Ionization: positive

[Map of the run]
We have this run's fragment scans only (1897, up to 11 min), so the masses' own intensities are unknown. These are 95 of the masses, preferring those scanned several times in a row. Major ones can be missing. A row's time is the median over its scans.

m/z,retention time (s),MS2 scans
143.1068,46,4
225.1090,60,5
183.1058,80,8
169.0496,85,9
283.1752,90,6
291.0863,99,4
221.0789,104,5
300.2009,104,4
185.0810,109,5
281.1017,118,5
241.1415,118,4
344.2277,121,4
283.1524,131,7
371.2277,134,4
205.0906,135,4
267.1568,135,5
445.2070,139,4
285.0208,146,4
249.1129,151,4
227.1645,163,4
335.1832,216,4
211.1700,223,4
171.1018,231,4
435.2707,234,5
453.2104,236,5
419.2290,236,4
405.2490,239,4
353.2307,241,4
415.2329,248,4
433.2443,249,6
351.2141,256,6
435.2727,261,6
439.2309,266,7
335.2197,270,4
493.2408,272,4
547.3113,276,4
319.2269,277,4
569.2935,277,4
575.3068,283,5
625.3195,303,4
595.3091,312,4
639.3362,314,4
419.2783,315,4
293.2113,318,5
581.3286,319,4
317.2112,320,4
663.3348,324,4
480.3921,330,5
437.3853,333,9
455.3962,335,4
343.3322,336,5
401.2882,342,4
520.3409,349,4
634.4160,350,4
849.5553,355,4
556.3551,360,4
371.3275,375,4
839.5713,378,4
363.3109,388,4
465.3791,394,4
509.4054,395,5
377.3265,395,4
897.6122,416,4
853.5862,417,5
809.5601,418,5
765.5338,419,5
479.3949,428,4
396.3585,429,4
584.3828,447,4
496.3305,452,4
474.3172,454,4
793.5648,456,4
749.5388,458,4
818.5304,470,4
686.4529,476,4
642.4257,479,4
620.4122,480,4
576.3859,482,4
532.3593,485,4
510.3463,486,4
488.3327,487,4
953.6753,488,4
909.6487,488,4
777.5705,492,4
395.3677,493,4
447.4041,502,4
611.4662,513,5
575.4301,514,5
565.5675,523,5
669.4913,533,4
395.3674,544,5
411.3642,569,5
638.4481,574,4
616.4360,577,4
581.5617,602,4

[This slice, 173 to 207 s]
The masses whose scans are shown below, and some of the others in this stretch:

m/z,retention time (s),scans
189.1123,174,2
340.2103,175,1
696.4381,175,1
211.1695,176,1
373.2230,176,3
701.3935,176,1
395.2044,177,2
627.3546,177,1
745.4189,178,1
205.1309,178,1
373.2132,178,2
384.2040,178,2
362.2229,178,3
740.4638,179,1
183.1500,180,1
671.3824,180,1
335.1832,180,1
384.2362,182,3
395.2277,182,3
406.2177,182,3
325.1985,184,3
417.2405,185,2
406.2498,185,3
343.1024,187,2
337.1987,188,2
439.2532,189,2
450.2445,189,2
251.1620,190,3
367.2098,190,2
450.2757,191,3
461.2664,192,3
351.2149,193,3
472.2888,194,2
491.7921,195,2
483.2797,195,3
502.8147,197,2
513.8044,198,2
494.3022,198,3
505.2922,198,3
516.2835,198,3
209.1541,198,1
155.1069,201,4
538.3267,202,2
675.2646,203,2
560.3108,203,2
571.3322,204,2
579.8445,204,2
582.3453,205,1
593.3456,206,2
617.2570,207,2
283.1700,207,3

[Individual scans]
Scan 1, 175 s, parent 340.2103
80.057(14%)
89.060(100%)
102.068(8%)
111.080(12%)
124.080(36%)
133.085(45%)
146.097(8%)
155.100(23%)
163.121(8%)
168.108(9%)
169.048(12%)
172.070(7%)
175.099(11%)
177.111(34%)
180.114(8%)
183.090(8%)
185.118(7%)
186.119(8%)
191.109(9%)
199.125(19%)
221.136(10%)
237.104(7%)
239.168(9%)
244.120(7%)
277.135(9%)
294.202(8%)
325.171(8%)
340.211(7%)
Small ions: 146.097 C10H12N+.

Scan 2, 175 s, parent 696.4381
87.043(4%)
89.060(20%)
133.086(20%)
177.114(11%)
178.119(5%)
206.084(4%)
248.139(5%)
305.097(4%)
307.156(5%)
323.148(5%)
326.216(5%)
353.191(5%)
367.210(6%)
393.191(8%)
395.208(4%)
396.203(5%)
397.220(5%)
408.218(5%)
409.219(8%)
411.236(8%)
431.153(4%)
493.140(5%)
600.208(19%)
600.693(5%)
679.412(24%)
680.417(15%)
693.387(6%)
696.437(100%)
Tentative composition C30H66NO16+.

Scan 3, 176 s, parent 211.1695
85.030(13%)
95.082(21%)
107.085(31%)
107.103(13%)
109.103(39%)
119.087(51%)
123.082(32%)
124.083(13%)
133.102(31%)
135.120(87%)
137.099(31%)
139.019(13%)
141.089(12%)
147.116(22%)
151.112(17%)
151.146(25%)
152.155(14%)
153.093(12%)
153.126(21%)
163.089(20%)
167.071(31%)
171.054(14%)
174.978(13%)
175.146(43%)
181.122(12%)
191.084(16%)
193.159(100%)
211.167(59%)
Ion formula C13H23O2+; adduct and structure open. May be an in-source fragment.

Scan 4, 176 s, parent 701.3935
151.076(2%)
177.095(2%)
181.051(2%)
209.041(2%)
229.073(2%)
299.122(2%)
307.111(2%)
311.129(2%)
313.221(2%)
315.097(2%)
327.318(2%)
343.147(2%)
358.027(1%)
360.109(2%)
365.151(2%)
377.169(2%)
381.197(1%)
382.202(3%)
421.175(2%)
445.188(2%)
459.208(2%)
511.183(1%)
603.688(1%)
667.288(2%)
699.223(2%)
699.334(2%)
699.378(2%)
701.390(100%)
Tentative composition C30H62NaO16+. Another ion of the same compound would help confirm this.

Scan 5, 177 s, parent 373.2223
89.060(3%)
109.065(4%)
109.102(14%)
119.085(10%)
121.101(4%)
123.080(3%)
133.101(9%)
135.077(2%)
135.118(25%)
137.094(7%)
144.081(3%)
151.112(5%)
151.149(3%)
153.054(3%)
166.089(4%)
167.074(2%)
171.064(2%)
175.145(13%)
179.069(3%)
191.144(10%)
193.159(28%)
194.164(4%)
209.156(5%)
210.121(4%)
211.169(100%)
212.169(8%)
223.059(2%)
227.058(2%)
[M+H]+ of C19H32O7; a weak lead is CC1=C(CCC(C)OC2OC(CO)C(O)C(O)C2O)C(C)(C)CC(=O)C1 or something close to it. Estimated probability 0.54. Class: Fatty Acyls.
Assigned peaks: 109.102 C8H13+ | 119.085 C9H11+ | 133.101 C10H13+ | 151.112 C10H15O+ | 191.144 C13H19O+ | 193.159 C13H21O+ | 211.169 C13H23O2+

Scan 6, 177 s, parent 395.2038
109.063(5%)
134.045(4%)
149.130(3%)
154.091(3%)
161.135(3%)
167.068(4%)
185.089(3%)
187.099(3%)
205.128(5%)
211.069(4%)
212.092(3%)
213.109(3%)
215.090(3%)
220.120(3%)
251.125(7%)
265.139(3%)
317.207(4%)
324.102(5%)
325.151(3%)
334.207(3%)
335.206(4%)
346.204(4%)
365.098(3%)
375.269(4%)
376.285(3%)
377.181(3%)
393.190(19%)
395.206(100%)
Comes out with scan 5, and together they fit one molecule, C19H32O7, as [M+H]+ there and [M+Na]+ here. The ion is then C19H32NaO7+.

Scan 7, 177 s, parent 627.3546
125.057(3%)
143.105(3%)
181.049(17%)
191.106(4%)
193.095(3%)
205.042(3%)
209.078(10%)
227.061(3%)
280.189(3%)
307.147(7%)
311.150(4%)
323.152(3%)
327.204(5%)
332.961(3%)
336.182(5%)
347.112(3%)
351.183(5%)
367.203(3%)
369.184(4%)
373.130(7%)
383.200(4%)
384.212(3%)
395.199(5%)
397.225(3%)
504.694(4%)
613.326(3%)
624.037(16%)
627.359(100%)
Tentative composition C27H56NaO14+. Another ion of the same compound would help confirm this.

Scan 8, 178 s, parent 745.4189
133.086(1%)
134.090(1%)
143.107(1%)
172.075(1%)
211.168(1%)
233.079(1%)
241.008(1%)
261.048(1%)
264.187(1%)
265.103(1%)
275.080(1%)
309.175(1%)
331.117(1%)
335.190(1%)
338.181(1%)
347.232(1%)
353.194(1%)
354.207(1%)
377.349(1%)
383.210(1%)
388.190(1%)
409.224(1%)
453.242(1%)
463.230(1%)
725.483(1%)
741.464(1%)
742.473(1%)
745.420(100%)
Tentative composition C32H66NaO17+. A better scan would help confirm this.

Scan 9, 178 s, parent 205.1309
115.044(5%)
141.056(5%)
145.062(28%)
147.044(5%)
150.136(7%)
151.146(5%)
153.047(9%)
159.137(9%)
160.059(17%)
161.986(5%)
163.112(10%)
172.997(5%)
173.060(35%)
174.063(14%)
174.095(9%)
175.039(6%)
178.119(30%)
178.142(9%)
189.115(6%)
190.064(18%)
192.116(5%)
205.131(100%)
Ion formula C10H18N2NaO+; adduct and structure open. A better scan would help confirm this.

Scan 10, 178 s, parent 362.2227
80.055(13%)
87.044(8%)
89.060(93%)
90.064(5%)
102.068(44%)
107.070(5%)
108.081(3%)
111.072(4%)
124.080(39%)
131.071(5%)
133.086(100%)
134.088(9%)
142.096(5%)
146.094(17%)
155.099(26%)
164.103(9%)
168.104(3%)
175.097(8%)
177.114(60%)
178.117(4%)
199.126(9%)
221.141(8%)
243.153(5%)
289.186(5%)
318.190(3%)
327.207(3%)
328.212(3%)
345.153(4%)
Small ions: 133.086 C6H13O3+, 89.060 C4H9O2+, 87.044 C4H7O2+. Often a marker: 133.086 (polyethylene glycol unit), 89.060 (polyethylene glycol unit); isomers are possible.

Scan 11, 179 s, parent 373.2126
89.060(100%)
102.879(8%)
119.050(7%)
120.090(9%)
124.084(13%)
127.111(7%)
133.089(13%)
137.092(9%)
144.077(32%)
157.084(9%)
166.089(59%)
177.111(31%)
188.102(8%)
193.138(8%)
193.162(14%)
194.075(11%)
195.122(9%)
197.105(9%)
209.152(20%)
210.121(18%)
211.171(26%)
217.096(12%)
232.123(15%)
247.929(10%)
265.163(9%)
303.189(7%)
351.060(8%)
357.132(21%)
Tentative composition C21H29N2O4+.

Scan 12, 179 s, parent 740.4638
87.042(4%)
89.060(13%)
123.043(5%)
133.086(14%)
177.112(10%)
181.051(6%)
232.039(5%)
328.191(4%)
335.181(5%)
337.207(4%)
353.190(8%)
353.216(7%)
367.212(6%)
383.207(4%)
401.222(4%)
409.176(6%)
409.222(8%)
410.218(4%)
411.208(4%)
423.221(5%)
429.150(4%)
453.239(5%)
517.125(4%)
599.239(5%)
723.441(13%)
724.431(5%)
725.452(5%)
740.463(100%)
Tentative composition C32H70NO17+. A better scan would help confirm this.

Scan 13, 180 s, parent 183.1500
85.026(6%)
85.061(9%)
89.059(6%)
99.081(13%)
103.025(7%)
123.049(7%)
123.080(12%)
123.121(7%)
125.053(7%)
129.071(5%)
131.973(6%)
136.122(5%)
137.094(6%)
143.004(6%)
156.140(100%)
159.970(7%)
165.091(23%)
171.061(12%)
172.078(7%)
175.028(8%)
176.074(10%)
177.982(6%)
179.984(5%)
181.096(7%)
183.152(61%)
Mass differences fit HCN to 156.140. Small ions: 99.081 C6H11O+.

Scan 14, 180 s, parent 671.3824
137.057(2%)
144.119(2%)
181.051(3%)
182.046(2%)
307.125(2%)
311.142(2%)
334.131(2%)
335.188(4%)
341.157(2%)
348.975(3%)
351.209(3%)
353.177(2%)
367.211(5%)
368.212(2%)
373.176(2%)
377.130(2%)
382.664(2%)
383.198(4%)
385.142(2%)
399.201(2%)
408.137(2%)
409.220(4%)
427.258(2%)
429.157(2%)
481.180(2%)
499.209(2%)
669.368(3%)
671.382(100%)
Tentative composition C29H60NaO15+. Another ion of the same compound would help confirm this.

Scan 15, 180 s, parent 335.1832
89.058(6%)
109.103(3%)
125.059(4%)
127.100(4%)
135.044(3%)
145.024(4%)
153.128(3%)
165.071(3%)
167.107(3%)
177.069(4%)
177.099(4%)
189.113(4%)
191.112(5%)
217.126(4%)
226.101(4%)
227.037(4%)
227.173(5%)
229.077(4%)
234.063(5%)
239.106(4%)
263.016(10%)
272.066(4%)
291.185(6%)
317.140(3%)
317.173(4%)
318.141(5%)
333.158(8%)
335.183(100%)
Tentative composition C17H28NaO5+. A better scan would help confirm this.

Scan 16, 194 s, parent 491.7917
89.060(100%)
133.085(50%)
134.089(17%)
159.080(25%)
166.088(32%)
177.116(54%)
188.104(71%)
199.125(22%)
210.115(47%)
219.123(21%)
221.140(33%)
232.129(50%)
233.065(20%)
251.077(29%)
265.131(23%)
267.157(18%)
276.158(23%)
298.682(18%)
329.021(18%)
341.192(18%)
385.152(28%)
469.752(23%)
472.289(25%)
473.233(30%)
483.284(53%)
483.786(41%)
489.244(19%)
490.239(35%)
Small ions: 133.085 C6H13O3+, 89.060 C4H9O2+. Often a marker: 133.085 (polyethylene glycol unit), 89.060 (polyethylene glycol unit); isomers are possible.

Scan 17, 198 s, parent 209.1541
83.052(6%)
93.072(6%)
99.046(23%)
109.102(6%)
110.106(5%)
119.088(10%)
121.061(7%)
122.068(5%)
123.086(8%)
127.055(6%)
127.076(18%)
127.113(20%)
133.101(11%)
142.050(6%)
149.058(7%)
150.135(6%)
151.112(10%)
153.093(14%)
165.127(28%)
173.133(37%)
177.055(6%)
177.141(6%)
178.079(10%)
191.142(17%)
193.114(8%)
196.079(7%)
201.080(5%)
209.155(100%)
Tentative composition C13H21O2+.

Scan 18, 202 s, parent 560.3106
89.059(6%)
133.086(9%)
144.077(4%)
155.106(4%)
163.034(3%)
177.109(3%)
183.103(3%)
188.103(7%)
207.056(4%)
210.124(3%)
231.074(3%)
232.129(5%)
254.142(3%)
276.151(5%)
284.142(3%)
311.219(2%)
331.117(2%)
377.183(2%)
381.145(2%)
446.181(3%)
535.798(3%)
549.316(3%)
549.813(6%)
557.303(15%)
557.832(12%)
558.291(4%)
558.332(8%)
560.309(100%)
Small ions: 155.106 C9H15O2+, 133.086 C6H13O3+, 89.059 C4H9O2+. Often a marker: 133.086 (polyethylene glycol unit), 89.059 (polyethylene glycol unit); isomers are possible.

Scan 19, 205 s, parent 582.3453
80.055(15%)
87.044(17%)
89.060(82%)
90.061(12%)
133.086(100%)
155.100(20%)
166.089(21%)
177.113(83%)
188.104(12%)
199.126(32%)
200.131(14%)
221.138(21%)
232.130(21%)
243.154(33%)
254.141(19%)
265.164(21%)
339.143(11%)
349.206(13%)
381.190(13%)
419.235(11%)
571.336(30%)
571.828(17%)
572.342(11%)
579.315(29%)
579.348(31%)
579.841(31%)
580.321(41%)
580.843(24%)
Tentative composition C27H52NO12+. A better scan would help confirm this.

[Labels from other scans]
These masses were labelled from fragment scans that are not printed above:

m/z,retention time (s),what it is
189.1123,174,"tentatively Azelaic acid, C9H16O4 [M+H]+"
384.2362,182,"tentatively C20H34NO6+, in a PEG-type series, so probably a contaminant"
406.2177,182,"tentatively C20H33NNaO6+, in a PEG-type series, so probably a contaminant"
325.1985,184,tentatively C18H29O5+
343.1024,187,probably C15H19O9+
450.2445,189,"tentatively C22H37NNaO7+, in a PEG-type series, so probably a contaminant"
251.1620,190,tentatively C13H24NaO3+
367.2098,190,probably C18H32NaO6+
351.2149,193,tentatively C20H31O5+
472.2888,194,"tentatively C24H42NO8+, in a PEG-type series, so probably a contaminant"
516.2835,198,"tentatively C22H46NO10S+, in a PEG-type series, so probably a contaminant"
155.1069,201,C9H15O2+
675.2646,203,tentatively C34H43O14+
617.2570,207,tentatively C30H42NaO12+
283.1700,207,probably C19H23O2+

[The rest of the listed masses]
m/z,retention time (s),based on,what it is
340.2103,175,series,"likely an ethoxylated polymer, in a series with steps of C2H4O"
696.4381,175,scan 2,"tentatively C30H66NO16+, in a PEG-type series, so probably a contaminant"
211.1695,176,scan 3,probably C13H23O2+
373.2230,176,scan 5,"tentatively CC1=C(CCC(C)OC2OC(CO)C(O)C(O)C2O)C(C)(C)CC(=O)C1 or an isomer, C19H32O7 [M+H]+"
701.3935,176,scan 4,tentatively C30H62NaO16+
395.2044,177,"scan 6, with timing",probably [M+Na]+ of the molecule that gives 373.2230 (C19H32O7)
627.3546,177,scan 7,tentatively C27H56NaO14+
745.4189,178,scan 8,tentatively C32H66NaO17+
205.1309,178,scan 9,probably C10H18N2NaO+
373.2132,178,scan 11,tentatively C21H29N2O4+
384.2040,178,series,"likely an ethoxylated polymer, in a series with steps of C2H4O"
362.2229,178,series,"likely an ethoxylated polymer, in a series with steps of C2H4O"
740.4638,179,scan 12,"tentatively C32H70NO17+, in a PEG-type series, so probably a contaminant"
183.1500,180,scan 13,unknown
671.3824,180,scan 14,tentatively C29H60NaO15+
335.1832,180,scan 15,tentatively C17H28NaO5+
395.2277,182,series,"likely an ethoxylated polymer, in a series with steps of C2H4O"
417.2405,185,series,"likely an ethoxylated polymer, in a series with steps of C2H4O"
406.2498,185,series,"likely an ethoxylated polymer, in a series with steps of C2H4O"
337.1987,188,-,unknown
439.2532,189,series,"likely an ethoxylated polymer, in a series with steps of C2H4O"
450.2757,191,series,"likely an ethoxylated polymer, in a series with steps of C2H4O"
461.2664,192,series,"likely an ethoxylated polymer, in a series with steps of C2H4O"
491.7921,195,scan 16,unknown
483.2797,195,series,"likely an ethoxylated polymer, in a series with steps of C2H4O"
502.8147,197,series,"likely an ethoxylated polymer, in a series with steps of C2H4O"
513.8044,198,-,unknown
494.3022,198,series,"likely an ethoxylated polymer, in a series with steps of C2H4O"
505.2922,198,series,"likely an ethoxylated polymer, in a series with steps of C2H4O"
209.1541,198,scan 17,tentatively C13H21O2+
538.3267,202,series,"likely an ethoxylated polymer, in a series with steps of C2H4O"
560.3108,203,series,"likely an ethoxylated polymer, in a series with steps of C2H4O"
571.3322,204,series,"likely an ethoxylated polymer, in a series with steps of C2H4O"
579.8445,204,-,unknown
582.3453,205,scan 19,tentatively C27H52NO12+
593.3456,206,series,"likely an ethoxylated polymer, in a series with steps of C2H4O"

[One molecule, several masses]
- At 176 s, 2 masses probably come from one molecule, tentatively CC1=C(CCC(C)OC2OC(CO)C(O)C(O)C2O)C(C)(C)CC(=O)C1 or an isomer (C19H32O7): 373.2230 [M+H]+ and 395.2044 [M+Na]+.